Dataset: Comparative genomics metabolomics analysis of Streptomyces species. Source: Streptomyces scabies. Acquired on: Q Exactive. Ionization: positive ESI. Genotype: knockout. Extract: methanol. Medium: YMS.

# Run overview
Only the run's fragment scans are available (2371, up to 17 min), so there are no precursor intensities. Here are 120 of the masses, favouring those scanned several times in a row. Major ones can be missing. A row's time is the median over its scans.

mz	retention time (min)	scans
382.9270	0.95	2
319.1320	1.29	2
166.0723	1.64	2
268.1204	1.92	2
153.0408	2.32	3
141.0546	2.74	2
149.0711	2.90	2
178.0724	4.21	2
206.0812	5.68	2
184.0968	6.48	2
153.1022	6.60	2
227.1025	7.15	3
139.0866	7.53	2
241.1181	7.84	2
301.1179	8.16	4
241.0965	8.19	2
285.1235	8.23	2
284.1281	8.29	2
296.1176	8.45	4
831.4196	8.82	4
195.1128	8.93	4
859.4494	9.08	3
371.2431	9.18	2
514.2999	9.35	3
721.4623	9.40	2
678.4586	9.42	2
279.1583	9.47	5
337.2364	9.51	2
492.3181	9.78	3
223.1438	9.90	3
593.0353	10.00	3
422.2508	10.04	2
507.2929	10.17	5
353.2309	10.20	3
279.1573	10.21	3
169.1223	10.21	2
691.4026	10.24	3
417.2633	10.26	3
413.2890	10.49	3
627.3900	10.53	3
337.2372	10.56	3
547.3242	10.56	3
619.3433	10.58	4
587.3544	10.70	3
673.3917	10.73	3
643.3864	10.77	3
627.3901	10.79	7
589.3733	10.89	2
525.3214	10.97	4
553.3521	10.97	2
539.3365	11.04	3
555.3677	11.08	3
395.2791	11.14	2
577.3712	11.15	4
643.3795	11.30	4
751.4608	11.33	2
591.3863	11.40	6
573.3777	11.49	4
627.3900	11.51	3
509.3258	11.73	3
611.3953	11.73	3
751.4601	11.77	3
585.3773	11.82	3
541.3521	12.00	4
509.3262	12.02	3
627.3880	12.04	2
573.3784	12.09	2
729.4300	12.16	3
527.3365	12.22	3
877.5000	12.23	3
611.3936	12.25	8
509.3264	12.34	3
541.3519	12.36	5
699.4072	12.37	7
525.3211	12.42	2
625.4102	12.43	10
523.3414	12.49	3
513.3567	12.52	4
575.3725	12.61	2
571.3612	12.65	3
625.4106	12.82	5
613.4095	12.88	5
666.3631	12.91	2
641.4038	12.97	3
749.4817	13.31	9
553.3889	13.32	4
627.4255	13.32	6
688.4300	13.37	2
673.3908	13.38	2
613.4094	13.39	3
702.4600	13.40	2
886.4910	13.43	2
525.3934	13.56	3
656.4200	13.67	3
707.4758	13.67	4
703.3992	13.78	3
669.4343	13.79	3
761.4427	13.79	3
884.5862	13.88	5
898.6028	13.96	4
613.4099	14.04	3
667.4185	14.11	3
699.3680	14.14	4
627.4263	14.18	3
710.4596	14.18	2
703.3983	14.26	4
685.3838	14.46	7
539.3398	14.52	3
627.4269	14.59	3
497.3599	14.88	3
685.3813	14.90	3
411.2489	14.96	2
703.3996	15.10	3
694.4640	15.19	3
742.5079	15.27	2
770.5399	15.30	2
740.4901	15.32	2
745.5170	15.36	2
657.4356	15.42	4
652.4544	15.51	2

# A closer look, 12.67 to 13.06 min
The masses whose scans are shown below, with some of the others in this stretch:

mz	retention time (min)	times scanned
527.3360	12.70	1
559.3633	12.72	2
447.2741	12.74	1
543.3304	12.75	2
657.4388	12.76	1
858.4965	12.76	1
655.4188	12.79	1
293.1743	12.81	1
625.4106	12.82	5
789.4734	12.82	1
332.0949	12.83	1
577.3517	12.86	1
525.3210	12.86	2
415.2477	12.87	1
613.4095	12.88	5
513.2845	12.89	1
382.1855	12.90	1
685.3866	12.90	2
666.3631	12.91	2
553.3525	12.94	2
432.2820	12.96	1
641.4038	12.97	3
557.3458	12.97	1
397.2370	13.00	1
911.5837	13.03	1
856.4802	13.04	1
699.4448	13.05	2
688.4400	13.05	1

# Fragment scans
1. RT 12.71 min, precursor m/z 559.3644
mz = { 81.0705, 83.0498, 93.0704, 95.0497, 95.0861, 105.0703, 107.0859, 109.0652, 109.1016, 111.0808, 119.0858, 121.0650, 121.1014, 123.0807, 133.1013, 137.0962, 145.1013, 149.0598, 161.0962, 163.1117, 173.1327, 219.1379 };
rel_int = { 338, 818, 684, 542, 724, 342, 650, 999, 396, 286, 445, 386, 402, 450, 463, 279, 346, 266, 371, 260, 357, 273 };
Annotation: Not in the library, but it fragments like carbenoxolone (CC1(C(=O)O)CCC2(C)CCC3(C)C(=CC(=O)C4C5(C)CCC(OC(=O)CCC(=O)O)C(C)(C)C5CCC43C)C2C1) offset by -12.0000 = -C. (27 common, 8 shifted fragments) Likely C33H50O7, observed as [M+H]+. Treat the relationship as a lead only.
Peak assignments:
81.0705 C6H9+
83.0498 C5H7O+
93.0704 C7H9+
95.0497 C6H7O+
95.0861 C7H11+
105.0703 C8H9+
107.0859 C8H11+
109.0652 C7H9O+
109.1016 C8H13+
111.0808 C7H11O+
119.0858 C9H11+
121.0650 C8H9O+
121.1014 C9H13+
123.0807 C8H11O+
133.1013 C10H13+
137.0962 C9H13O+
145.1013 C11H13+
161.0962 C11H13O+
163.1117 C11H15O+
173.1327 C13H17+

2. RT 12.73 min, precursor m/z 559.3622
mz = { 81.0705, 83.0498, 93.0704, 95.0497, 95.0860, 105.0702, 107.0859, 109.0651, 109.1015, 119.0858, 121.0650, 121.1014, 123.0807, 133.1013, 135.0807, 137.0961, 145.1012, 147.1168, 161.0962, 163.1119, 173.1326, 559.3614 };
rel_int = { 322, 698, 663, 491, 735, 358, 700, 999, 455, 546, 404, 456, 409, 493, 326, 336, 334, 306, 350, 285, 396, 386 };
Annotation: Level 3: related to the [M+H]+ ion of carbenoxolone, CC1(C(=O)O)CCC2(C)CCC3(C)C(=CC(=O)C4C5(C)CCC(OC(=O)CCC(=O)O)C(C)(C)C5CCC43C)C2C1, with -C (-12.0000 Da). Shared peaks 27, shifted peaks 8. So [M+H]+ of C33H50O7. Treat the relationship as a lead only.
Peak assignments:
81.0705 C6H9+
83.0498 C5H7O+
93.0704 C7H9+
95.0497 C6H7O+
95.0860 C7H11+
105.0702 C8H9+
107.0859 C8H11+
109.0651 C7H9O+
109.1015 C8H13+
119.0858 C9H11+
121.0650 C8H9O+
121.1014 C9H13+
123.0807 C8H11O+
133.1013 C10H13+
135.0807 C9H11O+
137.0961 C9H13O+
145.1012 C11H13+
147.1168 C11H15+
161.0962 C11H13O+
163.1119 C11H15O+
173.1326 C13H17+
559.3614 C33H51O7+ precursor

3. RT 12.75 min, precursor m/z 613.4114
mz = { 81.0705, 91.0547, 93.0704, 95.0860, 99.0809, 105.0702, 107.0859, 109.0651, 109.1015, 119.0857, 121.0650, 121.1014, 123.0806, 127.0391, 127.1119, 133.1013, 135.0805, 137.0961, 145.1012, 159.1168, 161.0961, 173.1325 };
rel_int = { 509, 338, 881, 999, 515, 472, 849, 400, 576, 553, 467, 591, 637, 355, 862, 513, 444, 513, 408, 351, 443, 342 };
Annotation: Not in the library, but it fragments like carbenoxolone (CC1(C(=O)O)CCC2(C)CCC3(C)C(=CC(=O)C4C5(C)CCC(OC(=O)CCC(=O)O)C(C)(C)C5CCC43C)C2C1) offset by +42.0470 = +C3H6. 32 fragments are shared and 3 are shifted. That gives C37H56O7 ([M+H]+). The scaffold is a hypothesis.
Peak assignments:
81.0705 C6H9+
91.0547 C7H7+
93.0704 C7H9+
95.0860 C7H11+
105.0702 C8H9+
107.0859 C8H11+
109.0651 C7H9O+
109.1015 C8H13+
119.0857 C9H11+
121.0650 C8H9O+
121.1014 C9H13+
123.0806 C8H11O+
133.1013 C10H13+
135.0805 C9H11O+
137.0961 C9H13O+
145.1012 C11H13+
159.1168 C12H15+
161.0961 C11H13O+
173.1325 C13H17+

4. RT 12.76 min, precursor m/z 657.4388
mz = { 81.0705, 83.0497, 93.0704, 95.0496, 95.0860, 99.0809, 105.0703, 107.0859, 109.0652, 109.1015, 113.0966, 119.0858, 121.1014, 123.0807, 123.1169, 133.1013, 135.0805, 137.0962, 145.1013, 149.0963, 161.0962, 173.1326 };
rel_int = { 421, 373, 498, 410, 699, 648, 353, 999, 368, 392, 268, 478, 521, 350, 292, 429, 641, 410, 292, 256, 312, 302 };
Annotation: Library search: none. Ranked ion formulas (unconfirmed): C38H62N2O5P+, score 0.08. By mass alone: 173.1326 C13H17+, 149.0963 C10H13O+, 145.1013 C11H13+, 137.0962 C9H13O+, 135.0805 C9H11O+, 133.1013 C10H13+, 123.1169 C9H15+, 123.0807 C8H11O+, 121.1014 C9H13+, 119.0858 C9H11+, 113.0966 C7H13O+, 109.1015 C8H13+, 109.0652 C7H9O+, 107.0859 C8H11+, 105.0703 C8H9+, 99.0809 C6H11O+, 95.0860 C7H11+, 95.0496 C6H7O+, 93.0704 C7H9+, 83.0497 C5H7O+, 81.0705 C6H9+.

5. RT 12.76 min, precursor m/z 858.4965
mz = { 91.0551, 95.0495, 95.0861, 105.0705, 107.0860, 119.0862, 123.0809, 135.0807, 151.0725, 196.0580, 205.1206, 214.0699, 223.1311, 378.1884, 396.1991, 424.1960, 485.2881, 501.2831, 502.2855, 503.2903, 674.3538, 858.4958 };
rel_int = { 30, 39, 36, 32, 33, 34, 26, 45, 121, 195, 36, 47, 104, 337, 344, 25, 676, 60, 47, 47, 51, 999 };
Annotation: C45H73NNaO13+; most likely C45H73NO13 as [M+Na]+. No structure assigned. Likely class: Macrolides and analogues.
Possible structures for C45H73NO13 [M+Na]+ (probability):
15% CC=CC1OC(O)(C(C)C(O)C(C)C2OC(=O)C(OC)=CC(C)=CC(C)C(O)C(CC)CC(C)CC(C)=CC=CC2O)CC(OC2CC(O)C(OC(N)=O)C(C)O2)C1C (in silico)
7% CC=CC1OC(C(C)C(O)C(C)C2OC(=O)C(OC)=CC(C)=CC(C)C(O)C(C)C(O)C(C)CC(C)=CC=CC2OC)CC(OC2CC(O)C(OC(N)=O)C(C)O2)C1C
78% not listed
Peak assignments:
91.0551 C7H7+
95.0495 C6H7O+
95.0861 C7H11+
105.0705 C8H9+
107.0860 C8H11+
119.0862 C9H11+
135.0807 C9H11O+
151.0725 C7H12NaO2+
196.0580 C7H11NNaO4+
205.1206 C11H18NaO2+
214.0699 C7H13NNaO5+
223.1311 C11H20NaO3+
378.1884 C18H29NNaO6+
396.1991 C18H31NNaO7+
485.2881 C27H42NaO6+
501.2831 C27H42NaO7+
502.2855 C21H44NO12+
858.4958 C45H73NNaO13+ precursor

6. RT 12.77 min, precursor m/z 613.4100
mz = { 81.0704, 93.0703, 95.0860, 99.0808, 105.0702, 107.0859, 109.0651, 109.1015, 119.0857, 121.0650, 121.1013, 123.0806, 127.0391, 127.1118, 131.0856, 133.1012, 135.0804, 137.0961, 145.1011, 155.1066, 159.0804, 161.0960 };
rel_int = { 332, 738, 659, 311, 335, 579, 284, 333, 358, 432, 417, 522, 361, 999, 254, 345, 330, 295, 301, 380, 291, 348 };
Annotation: C37H57O7+; most likely C37H56O7 as [M+H]+. No structure assigned.
Peak assignments:
81.0704 C6H9+
93.0703 C7H9+
95.0860 C7H11+
99.0808 C6H11O+
105.0702 C8H9+
107.0859 C8H11+
109.0651 C7H9O+
109.1015 C8H13+
119.0857 C9H11+
121.0650 C8H9O+
121.1013 C9H13+
123.0806 C8H11O+
127.0391 C6H7O3+
127.1118 C8H15O+
131.0856 C10H11+
133.1012 C10H13+
135.0804 C9H11O+
137.0961 C9H13O+
145.1011 C11H13+
155.1066 C9H15O2+
159.0804 C11H11O+
161.0960 C11H13O+

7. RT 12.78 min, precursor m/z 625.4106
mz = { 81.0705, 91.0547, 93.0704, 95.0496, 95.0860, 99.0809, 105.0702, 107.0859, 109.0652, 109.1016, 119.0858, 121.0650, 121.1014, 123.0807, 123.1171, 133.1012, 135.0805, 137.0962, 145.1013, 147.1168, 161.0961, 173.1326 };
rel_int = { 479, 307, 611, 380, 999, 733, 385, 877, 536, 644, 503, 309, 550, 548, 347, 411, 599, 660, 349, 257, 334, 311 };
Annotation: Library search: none. Ranked ion formulas (unconfirmed): C38H57O7+, score 0.63. Top candidate: [M+H]+ of C38H56O7. Assuming C38H57O7+: fragment formulas: 173.1326 C13H17+, 161.0961 C11H13O+, 147.1168 C11H15+, 145.1013 C11H13+, 137.0962 C9H13O+, 135.0805 C9H11O+, 133.1012 C10H13+, 123.1171 C9H15+, 123.0807 C8H11O+, 121.1014 C9H13+, 121.0650 C8H9O+, 119.0858 C9H11+, 109.1016 C8H13+, 109.0652 C7H9O+, 107.0859 C8H11+, 105.0702 C8H9+, 99.0809 C6H11O+, 95.0860 C7H11+, 95.0496 C6H7O+, 93.0704 C7H9+, 91.0547 C7H7+, 81.0705 C6H9+.

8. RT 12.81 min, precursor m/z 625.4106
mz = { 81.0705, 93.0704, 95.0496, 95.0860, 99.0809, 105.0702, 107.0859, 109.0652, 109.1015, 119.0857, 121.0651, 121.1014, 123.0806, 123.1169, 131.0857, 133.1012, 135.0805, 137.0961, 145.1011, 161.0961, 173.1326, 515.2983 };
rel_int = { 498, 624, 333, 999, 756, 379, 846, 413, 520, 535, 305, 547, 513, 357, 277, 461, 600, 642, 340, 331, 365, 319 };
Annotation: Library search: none. Ranked ion formulas (unconfirmed): C38H57O7+, score 0.41. By mass alone: 173.1326 C13H17+, 161.0961 C11H13O+, 145.1011 C11H13+, 137.0961 C9H13O+, 135.0805 C9H11O+, 133.1012 C10H13+, 131.0857 C10H11+, 123.1169 C9H15+, 123.0806 C8H11O+, 121.1014 C9H13+, 121.0651 C8H9O+, 119.0857 C9H11+, 109.1015 C8H13+, 109.0652 C7H9O+, 107.0859 C8H11+, 105.0702 C8H9+, 99.0809 C6H11O+, 95.0860 C7H11+, 95.0496 C6H7O+, 93.0704 C7H9+, 81.0705 C6H9+.

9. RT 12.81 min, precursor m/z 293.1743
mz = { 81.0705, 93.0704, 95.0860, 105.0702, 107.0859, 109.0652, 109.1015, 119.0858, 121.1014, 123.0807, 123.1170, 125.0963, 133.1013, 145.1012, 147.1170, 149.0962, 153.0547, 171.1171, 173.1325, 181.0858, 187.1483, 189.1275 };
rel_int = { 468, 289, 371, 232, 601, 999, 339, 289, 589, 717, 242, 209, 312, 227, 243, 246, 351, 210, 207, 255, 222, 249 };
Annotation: Ion formula C17H25O4+; adduct and structure open.
Peak assignments:
81.0705 C6H9+
93.0704 C7H9+
95.0860 C7H11+
105.0702 C8H9+
107.0859 C8H11+
109.0652 C7H9O+
109.1015 C8H13+
119.0858 C9H11+
121.1014 C9H13+
123.0807 C8H11O+
123.1170 C9H15+
125.0963 C8H13O+
133.1013 C10H13+
145.1012 C11H13+
147.1170 C11H15+
149.0962 C10H13O+
153.0547 C8H9O3+
171.1171 C13H15+
173.1325 C13H17+
181.0858 C10H13O3+
187.1483 C14H19+
189.1275 C13H17O+

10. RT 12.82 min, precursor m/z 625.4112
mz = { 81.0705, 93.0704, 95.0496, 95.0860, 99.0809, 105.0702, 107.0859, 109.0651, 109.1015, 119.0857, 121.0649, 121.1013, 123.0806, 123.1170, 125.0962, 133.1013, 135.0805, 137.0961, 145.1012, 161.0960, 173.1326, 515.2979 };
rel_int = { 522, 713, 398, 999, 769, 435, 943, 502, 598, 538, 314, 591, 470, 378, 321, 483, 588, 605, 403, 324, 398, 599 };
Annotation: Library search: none. Ranked ion formulas (unconfirmed): C38H57O7+, score 0.17. By mass alone: 173.1326 C13H17+, 161.0960 C11H13O+, 145.1012 C11H13+, 137.0961 C9H13O+, 135.0805 C9H11O+, 133.1013 C10H13+, 125.0962 C8H13O+, 123.1170 C9H15+, 123.0806 C8H11O+, 121.1013 C9H13+, 121.0649 C8H9O+, 119.0857 C9H11+, 109.1015 C8H13+, 109.0651 C7H9O+, 107.0859 C8H11+, 105.0702 C8H9+, 99.0809 C6H11O+, 95.0860 C7H11+, 95.0496 C6H7O+, 93.0704 C7H9+, 81.0705 C6H9+.

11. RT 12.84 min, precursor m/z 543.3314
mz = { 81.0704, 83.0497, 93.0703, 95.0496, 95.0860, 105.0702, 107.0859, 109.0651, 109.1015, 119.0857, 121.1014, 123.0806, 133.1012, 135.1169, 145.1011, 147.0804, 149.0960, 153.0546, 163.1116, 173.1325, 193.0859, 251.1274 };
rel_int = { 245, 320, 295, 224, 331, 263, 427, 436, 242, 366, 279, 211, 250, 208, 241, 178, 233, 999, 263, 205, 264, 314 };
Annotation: C32H47O7+; most likely C32H46O7 as [M+H]+. No structure assigned.
Peak assignments:
81.0704 C6H9+
83.0497 C5H7O+
93.0703 C7H9+
95.0496 C6H7O+
95.0860 C7H11+
105.0702 C8H9+
107.0859 C8H11+
109.0651 C7H9O+
109.1015 C8H13+
119.0857 C9H11+
121.1014 C9H13+
123.0806 C8H11O+
133.1012 C10H13+
135.1169 C10H15+
145.1011 C11H13+
147.0804 C10H11O+
149.0960 C10H13O+
153.0546 C8H9O3+
163.1116 C11H15O+
173.1325 C13H17+
193.0859 C11H13O3+
251.1274 C14H19O4+

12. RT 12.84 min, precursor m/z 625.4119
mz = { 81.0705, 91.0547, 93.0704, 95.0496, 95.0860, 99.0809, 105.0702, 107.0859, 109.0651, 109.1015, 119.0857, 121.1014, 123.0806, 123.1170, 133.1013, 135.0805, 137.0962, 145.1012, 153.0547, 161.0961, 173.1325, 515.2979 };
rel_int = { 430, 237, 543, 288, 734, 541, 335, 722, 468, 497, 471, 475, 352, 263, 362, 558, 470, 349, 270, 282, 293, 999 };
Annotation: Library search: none. No confident formula. By mass alone: 173.1325 C13H17+, 153.0547 C8H9O3+, 145.1012 C11H13+, 137.0962 C9H13O+, 135.0805 C9H11O+, 133.1013 C10H13+, 123.1170 C9H15+, 123.0806 C8H11O+, 121.1014 C9H13+, 119.0857 C9H11+, 109.1015 C8H13+, 109.0651 C7H9O+, 107.0859 C8H11+, 105.0702 C8H9+, 99.0809 C6H11O+, 95.0860 C7H11+, 95.0496 C6H7O+, 93.0704 C7H9+, 91.0547 C7H7+, 81.0705 C6H9+. Commonly read as 91.0547 (benzyl or tropylium), though other structures fit.

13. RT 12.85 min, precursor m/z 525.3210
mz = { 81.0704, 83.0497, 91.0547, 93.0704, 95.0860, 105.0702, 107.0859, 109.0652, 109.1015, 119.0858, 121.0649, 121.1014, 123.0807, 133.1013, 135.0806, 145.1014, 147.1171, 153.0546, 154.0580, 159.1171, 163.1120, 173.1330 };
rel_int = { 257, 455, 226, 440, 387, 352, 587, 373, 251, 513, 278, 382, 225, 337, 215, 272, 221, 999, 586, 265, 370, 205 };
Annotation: Best ion formula, uncertain: C32H45O6+.
Peak assignments:
81.0704 C6H9+
83.0497 C5H7O+
91.0547 C7H7+
93.0704 C7H9+
95.0860 C7H11+
105.0702 C8H9+
107.0859 C8H11+
109.0652 C7H9O+
109.1015 C8H13+
119.0858 C9H11+
121.0649 C8H9O+
121.1014 C9H13+
123.0807 C8H11O+
133.1013 C10H13+
135.0806 C9H11O+
145.1014 C11H13+
147.1171 C11H15+
153.0546 C8H9O3+
159.1171 C12H15+
163.1120 C11H15O+
173.1330 C13H17+

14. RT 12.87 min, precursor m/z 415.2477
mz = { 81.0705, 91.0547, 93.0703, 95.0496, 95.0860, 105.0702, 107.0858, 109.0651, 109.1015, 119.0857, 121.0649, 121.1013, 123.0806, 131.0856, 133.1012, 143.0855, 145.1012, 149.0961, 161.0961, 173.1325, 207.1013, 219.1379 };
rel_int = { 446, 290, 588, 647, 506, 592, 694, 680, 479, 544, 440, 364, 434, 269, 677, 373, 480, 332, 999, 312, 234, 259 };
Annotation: Ion formula C25H35O5+; adduct and structure open.
Peak assignments:
81.0705 C6H9+
91.0547 C7H7+
93.0703 C7H9+
95.0496 C6H7O+
95.0860 C7H11+
105.0702 C8H9+
107.0858 C8H11+
109.0651 C7H9O+
109.1015 C8H13+
119.0857 C9H11+
121.0649 C8H9O+
121.1013 C9H13+
123.0806 C8H11O+
131.0856 C10H11+
133.1012 C10H13+
143.0855 C11H11+
145.1012 C11H13+
149.0961 C10H13O+
161.0961 C11H13O+
173.1325 C13H17+
207.1013 C12H15O3+
219.1379 C14H19O2+

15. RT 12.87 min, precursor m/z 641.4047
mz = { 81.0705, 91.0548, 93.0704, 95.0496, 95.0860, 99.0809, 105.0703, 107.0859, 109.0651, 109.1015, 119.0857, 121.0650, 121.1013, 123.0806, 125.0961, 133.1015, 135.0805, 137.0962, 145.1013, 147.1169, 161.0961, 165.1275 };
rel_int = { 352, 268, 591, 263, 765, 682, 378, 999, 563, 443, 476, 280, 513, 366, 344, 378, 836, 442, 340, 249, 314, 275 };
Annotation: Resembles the [M+H]+ spectrum of carbenoxolone (CC1(C(=O)O)CCC2(C)CCC3(C)C(=CC(=O)C4C5(C)CCC(OC(=O)CCC(=O)O)C(C)(C)C5CCC43C)C2C1, m/z 571.3629); the precursor differs by +C4H6O. 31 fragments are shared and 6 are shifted. That gives C38H56O8 ([M+H]+). The link is tentative.
Peak assignments:
81.0705 C6H9+
91.0548 C7H7+
93.0704 C7H9+
95.0496 C6H7O+
95.0860 C7H11+
105.0703 C8H9+
107.0859 C8H11+
109.0651 C7H9O+
109.1015 C8H13+
119.0857 C9H11+
121.0650 C8H9O+
121.1013 C9H13+
123.0806 C8H11O+
125.0961 C8H13O+
133.1015 C10H13+
135.0805 C9H11O+
137.0962 C9H13O+
145.1013 C11H13+
147.1169 C11H15+
161.0961 C11H13O+
165.1275 C11H17O+

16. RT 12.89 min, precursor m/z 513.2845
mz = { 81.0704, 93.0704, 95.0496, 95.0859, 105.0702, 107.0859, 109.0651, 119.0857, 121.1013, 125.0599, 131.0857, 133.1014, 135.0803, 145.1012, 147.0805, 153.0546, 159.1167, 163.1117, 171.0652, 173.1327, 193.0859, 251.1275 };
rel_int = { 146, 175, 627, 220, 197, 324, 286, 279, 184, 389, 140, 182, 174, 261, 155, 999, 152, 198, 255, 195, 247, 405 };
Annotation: Best ion formula, uncertain: C30H41O7+.
Peak assignments:
81.0704 C6H9+
93.0704 C7H9+
95.0496 C6H7O+
95.0859 C7H11+
105.0702 C8H9+
107.0859 C8H11+
109.0651 C7H9O+
119.0857 C9H11+
121.1013 C9H13+
125.0599 C7H9O2+
131.0857 C10H11+
133.1014 C10H13+
135.0803 C9H11O+
145.1012 C11H13+
147.0805 C10H11O+
153.0546 C8H9O3+
159.1167 C12H15+
163.1117 C11H15O+
171.0652 C8H11O4+
173.1327 C13H17+
193.0859 C11H13O3+
251.1275 C14H19O4+

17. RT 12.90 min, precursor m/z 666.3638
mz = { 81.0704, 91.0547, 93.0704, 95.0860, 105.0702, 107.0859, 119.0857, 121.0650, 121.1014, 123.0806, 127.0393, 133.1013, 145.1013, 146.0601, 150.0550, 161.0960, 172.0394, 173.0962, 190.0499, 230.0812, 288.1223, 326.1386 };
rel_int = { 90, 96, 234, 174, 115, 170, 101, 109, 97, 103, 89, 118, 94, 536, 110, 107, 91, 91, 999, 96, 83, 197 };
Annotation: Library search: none. Ranked ion formulas (unconfirmed): C38H52NO9+, score 0.62. Top candidate: [M+H]+ of C38H51NO9. Assuming C38H52NO9+: assigned product ions: 326.1386 C19H20NO4+, 230.0812 C13H12NO3+, 190.0499 C10H8NO3+, 173.0962 C12H13O+, 172.0394 C10H6NO2+, 161.0960 C11H13O+, 150.0550 C8H8NO2+, 146.0601 C9H8NO+, 145.1013 C11H13+, 133.1013 C10H13+, 127.0393 C6H7O3+, 123.0806 C8H11O+, 121.1014 C9H13+, 121.0650 C8H9O+, 119.0857 C9H11+, 107.0859 C8H11+, 105.0702 C8H9+, 95.0860 C7H11+, 93.0704 C7H9+, 91.0547 C7H7+, 81.0704 C6H9+.

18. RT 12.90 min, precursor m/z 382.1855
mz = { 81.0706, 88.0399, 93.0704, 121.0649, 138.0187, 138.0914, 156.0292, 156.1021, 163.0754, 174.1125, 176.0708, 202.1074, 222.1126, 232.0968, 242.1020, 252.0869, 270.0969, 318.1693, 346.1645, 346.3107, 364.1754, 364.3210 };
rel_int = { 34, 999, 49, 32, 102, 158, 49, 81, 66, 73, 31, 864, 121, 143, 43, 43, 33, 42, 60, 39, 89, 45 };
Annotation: C19H28NO7+; most likely C19H27NO7 as [M+H]+. No structure assigned.
Peak assignments:
88.0399 C3H6NO2+
93.0704 C7H9+
138.0187 C6H4NO3+
138.0914 C8H12NO+
156.0292 C6H6NO4+
156.1021 C8H14NO2+
163.0754 C10H11O2+
174.1125 C8H16NO3+
202.1074 C9H16NO4+
222.1126 C12H16NO3+
232.0968 C13H14NO3+
242.1020 C11H16NO5+
252.0869 C12H14NO5+
364.1754 C19H26NO6+ (loss of H2O)

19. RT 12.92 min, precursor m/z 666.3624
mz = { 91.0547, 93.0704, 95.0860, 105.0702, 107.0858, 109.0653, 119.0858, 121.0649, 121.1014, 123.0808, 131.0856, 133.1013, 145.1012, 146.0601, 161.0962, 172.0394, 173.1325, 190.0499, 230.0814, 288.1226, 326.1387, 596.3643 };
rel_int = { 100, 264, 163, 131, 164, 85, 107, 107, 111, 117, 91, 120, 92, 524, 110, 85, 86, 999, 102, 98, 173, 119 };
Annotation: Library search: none. Ranked ion formulas (unconfirmed): C31H57NO12P+, score 0.15. By mass alone: 173.1325 C13H17+, 145.1012 C11H13+, 133.1013 C10H13+, 131.0856 C10H11+, 123.0808 C8H11O+, 121.1014 C9H13+, 121.0649 C8H9O+, 119.0858 C9H11+, 109.0653 C7H9O+, 107.0858 C8H11+, 105.0702 C8H9+, 95.0860 C7H11+, 93.0704 C7H9+, 91.0547 C7H7+.

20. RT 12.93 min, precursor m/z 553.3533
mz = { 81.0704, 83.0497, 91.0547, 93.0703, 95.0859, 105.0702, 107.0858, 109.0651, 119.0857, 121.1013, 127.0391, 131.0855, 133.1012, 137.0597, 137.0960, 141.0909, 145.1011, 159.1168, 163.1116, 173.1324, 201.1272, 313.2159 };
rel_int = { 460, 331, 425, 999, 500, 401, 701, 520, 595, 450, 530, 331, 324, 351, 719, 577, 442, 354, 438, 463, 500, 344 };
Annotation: Ion formula C34H49O6+; adduct and structure open.
Peak assignments:
81.0704 C6H9+
83.0497 C5H7O+
91.0547 C7H7+
93.0703 C7H9+
95.0859 C7H11+
105.0702 C8H9+
107.0858 C8H11+
109.0651 C7H9O+
119.0857 C9H11+
121.1013 C9H13+
127.0391 C6H7O3+
131.0855 C10H11+
133.1012 C10H13+
137.0597 C8H9O2+
137.0960 C9H13O+
141.0909 C8H13O2+
145.1011 C11H13+
159.1168 C12H15+
163.1116 C11H15O+
173.1324 C13H17+
201.1272 C14H17O+
313.2159 C21H29O2+

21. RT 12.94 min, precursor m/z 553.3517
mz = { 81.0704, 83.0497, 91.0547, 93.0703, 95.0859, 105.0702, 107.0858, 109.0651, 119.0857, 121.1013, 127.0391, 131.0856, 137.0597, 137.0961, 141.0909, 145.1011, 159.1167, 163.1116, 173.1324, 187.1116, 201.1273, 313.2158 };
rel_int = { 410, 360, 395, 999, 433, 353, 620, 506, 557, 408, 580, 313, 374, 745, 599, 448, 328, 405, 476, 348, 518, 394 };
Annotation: Ion formula C34H49O6+; adduct and structure open.
Peak assignments:
81.0704 C6H9+
83.0497 C5H7O+
91.0547 C7H7+
93.0703 C7H9+
95.0859 C7H11+
105.0702 C8H9+
107.0858 C8H11+
109.0651 C7H9O+
119.0857 C9H11+
121.1013 C9H13+
127.0391 C6H7O3+
131.0856 C10H11+
137.0597 C8H9O2+
137.0961 C9H13O+
141.0909 C8H13O2+
145.1011 C11H13+
159.1167 C12H15+
163.1116 C11H15O+
173.1324 C13H17+
187.1116 C13H15O+
201.1273 C14H17O+
313.2158 C21H29O2+

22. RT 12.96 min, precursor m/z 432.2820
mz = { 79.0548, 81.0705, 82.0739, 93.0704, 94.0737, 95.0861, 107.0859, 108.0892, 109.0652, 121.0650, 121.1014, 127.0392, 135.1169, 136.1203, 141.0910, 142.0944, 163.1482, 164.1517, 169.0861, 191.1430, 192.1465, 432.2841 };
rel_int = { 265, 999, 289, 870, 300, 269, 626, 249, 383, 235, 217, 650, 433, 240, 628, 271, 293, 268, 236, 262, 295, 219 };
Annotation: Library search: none. No confident formula. By mass alone: 163.1482 C12H19+, 141.0910 C8H13O2+, 135.1169 C10H15+, 127.0392 C6H7O3+, 121.1014 C9H13+, 121.0650 C8H9O+, 109.0652 C7H9O+, 107.0859 C8H11+, 95.0861 C7H11+, 93.0704 C7H9+, 81.0705 C6H9+, 79.0548 C6H7+.

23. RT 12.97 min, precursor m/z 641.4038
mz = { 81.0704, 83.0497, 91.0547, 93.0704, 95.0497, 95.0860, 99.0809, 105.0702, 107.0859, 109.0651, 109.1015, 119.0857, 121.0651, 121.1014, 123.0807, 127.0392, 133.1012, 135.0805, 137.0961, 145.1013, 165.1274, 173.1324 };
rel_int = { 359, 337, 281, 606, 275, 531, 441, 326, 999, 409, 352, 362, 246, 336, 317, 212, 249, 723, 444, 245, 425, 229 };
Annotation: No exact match. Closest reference: carbenoxolone, CC1(C(=O)O)CCC2(C)CCC3(C)C(=CC(=O)C4C5(C)CCC(OC(=O)CCC(=O)O)C(C)(C)C5CCC43C)C2C1 ([M+H]+ 571.3629), shifted by +70.0419 (+C4H6O). (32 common, 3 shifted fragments) That gives C38H56O8 ([M+H]+). The scaffold is a hypothesis.
Peak assignments:
81.0704 C6H9+
83.0497 C5H7O+
91.0547 C7H7+
93.0704 C7H9+
95.0497 C6H7O+
95.0860 C7H11+
105.0702 C8H9+
107.0859 C8H11+
109.0651 C7H9O+
109.1015 C8H13+
119.0857 C9H11+
121.0651 C8H9O+
121.1014 C9H13+
123.0807 C8H11O+
133.1012 C10H13+
135.0805 C9H11O+
137.0961 C9H13O+
145.1013 C11H13+
165.1274 C11H17O+
173.1324 C13H17+

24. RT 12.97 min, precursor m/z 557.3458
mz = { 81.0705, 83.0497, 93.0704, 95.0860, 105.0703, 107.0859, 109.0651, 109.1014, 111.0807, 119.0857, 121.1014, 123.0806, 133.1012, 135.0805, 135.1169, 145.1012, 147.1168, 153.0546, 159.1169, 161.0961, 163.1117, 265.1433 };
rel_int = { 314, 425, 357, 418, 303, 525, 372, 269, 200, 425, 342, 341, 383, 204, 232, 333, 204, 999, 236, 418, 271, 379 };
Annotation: C33H49O7+; most likely C33H48O7 as [M+H]+. No structure assigned.
Possible structures for C33H48O7 [M+H]+ (probability):
10% Kazusamycin, CCC(C=CC1OC(=O)C=CC1C)=CC(C)CC=CC(C)=CC(CO)C(=O)C(C)C(O)C(C)CC(C)=CC(=O)O
90% not listed
Peak assignments:
81.0705 C6H9+
83.0497 C5H7O+
93.0704 C7H9+
95.0860 C7H11+
105.0703 C8H9+
107.0859 C8H11+
109.0651 C7H9O+
109.1014 C8H13+
111.0807 C7H11O+
119.0857 C9H11+
121.1014 C9H13+
123.0806 C8H11O+
133.1012 C10H13+
135.0805 C9H11O+
135.1169 C10H15+
145.1012 C11H13+
147.1168 C11H15+
153.0546 C8H9O3+
159.1169 C12H15+
161.0961 C11H13O+
163.1117 C11H15O+
265.1433 C15H21O4+

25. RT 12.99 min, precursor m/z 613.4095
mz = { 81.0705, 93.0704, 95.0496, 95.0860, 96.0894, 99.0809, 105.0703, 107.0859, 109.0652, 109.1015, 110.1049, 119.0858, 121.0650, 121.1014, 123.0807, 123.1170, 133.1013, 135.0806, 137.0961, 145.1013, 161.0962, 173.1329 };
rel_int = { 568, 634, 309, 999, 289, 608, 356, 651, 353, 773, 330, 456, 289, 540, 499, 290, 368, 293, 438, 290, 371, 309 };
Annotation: Ion formula C37H57O7+; adduct and structure open.
Peak assignments:
81.0705 C6H9+
93.0704 C7H9+
95.0496 C6H7O+
95.0860 C7H11+
99.0809 C6H11O+
105.0703 C8H9+
107.0859 C8H11+
109.0652 C7H9O+
109.1015 C8H13+
119.0858 C9H11+
121.0650 C8H9O+
121.1014 C9H13+
123.0807 C8H11O+
123.1170 C9H15+
133.1013 C10H13+
135.0806 C9H11O+
137.0961 C9H13O+
145.1013 C11H13+
161.0962 C11H13O+
173.1329 C13H17+

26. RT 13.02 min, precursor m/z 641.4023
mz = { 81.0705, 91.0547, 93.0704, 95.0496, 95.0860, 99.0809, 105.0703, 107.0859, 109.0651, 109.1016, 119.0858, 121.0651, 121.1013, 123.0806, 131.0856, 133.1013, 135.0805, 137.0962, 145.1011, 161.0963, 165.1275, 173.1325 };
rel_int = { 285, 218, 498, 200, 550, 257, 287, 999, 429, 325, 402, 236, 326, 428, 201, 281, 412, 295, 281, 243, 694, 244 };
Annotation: Level 3: related to the [M+H]+ ion of carbenoxolone, CC1(C(=O)O)CCC2(C)CCC3(C)C(=CC(=O)C4C5(C)CCC(OC(=O)CCC(=O)O)C(C)(C)C5CCC43C)C2C1, with +C4H6O (+70.0419 Da). 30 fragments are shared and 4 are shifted. Likely C38H56O8, observed as [M+H]+. The formula is firmer than the structure.
Peak assignments:
81.0705 C6H9+
91.0547 C7H7+
93.0704 C7H9+
95.0496 C6H7O+
95.0860 C7H11+
105.0703 C8H9+
107.0859 C8H11+
109.0651 C7H9O+
109.1016 C8H13+
119.0858 C9H11+
121.0651 C8H9O+
121.1013 C9H13+
123.0806 C8H11O+
131.0856 C10H11+
133.1013 C10H13+
135.0805 C9H11O+
137.0962 C9H13O+
145.1011 C11H13+
161.0963 C11H13O+
165.1275 C11H17O+
173.1325 C13H17+

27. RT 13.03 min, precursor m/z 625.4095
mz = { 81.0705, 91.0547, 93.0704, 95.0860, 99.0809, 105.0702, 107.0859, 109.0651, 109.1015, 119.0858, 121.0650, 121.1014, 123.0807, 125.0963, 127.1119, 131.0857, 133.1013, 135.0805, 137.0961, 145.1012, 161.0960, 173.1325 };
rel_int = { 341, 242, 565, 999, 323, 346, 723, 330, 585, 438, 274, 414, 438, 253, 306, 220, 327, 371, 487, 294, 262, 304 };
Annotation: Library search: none. Ranked ion formulas (unconfirmed): C38H57O7+, score 0.79. Top candidate: [M+H]+ of C38H56O7. Assuming C38H57O7+: fragment formulas: 173.1325 C13H17+, 161.0960 C11H13O+, 145.1012 C11H13+, 137.0961 C9H13O+, 135.0805 C9H11O+, 133.1013 C10H13+, 131.0857 C10H11+, 127.1119 C8H15O+, 125.0963 C8H13O+, 123.0807 C8H11O+, 121.1014 C9H13+, 121.0650 C8H9O+, 119.0858 C9H11+, 109.1015 C8H13+, 109.0651 C7H9O+, 107.0859 C8H11+, 105.0702 C8H9+, 99.0809 C6H11O+, 95.0860 C7H11+, 93.0704 C7H9+, 91.0547 C7H7+, 81.0705 C6H9+.

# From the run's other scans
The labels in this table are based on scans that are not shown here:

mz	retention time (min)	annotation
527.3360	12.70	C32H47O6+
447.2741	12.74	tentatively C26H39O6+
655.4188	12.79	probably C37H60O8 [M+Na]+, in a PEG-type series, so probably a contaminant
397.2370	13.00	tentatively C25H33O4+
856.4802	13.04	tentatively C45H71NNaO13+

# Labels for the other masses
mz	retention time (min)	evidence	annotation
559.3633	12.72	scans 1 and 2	probably C33H50O7 [M+H]+
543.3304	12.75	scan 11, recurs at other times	probably C32H46O7 [M+H]+ (perhaps background, or a peak's tail)
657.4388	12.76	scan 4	unlabelled
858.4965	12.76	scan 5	probably C45H73NO13 [M+Na]+
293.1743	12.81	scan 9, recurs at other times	C17H25O4+ (perhaps background, or a peak's tail)
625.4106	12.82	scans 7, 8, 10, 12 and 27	unlabelled
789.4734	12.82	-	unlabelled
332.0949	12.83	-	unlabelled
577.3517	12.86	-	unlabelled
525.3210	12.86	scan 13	tentatively C32H45O6+
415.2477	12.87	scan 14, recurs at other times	C25H35O5+ (perhaps background, or a peak's tail)
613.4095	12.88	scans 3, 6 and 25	probably C37H56O7 [M+H]+
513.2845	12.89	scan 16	tentatively C30H41O7+
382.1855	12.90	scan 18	probably C19H27NO7 [M+H]+
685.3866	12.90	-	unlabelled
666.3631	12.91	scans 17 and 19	unlabelled
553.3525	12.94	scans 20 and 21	C34H49O6+
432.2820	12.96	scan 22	unlabelled
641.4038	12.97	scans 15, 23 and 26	probably C38H56O8 [M+H]+
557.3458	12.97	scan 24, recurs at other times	probably C33H48O7 [M+H]+ (perhaps background, or a peak's tail)
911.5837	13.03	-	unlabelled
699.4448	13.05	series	probably an ethoxylated polymer, in a series with steps of C2H4O
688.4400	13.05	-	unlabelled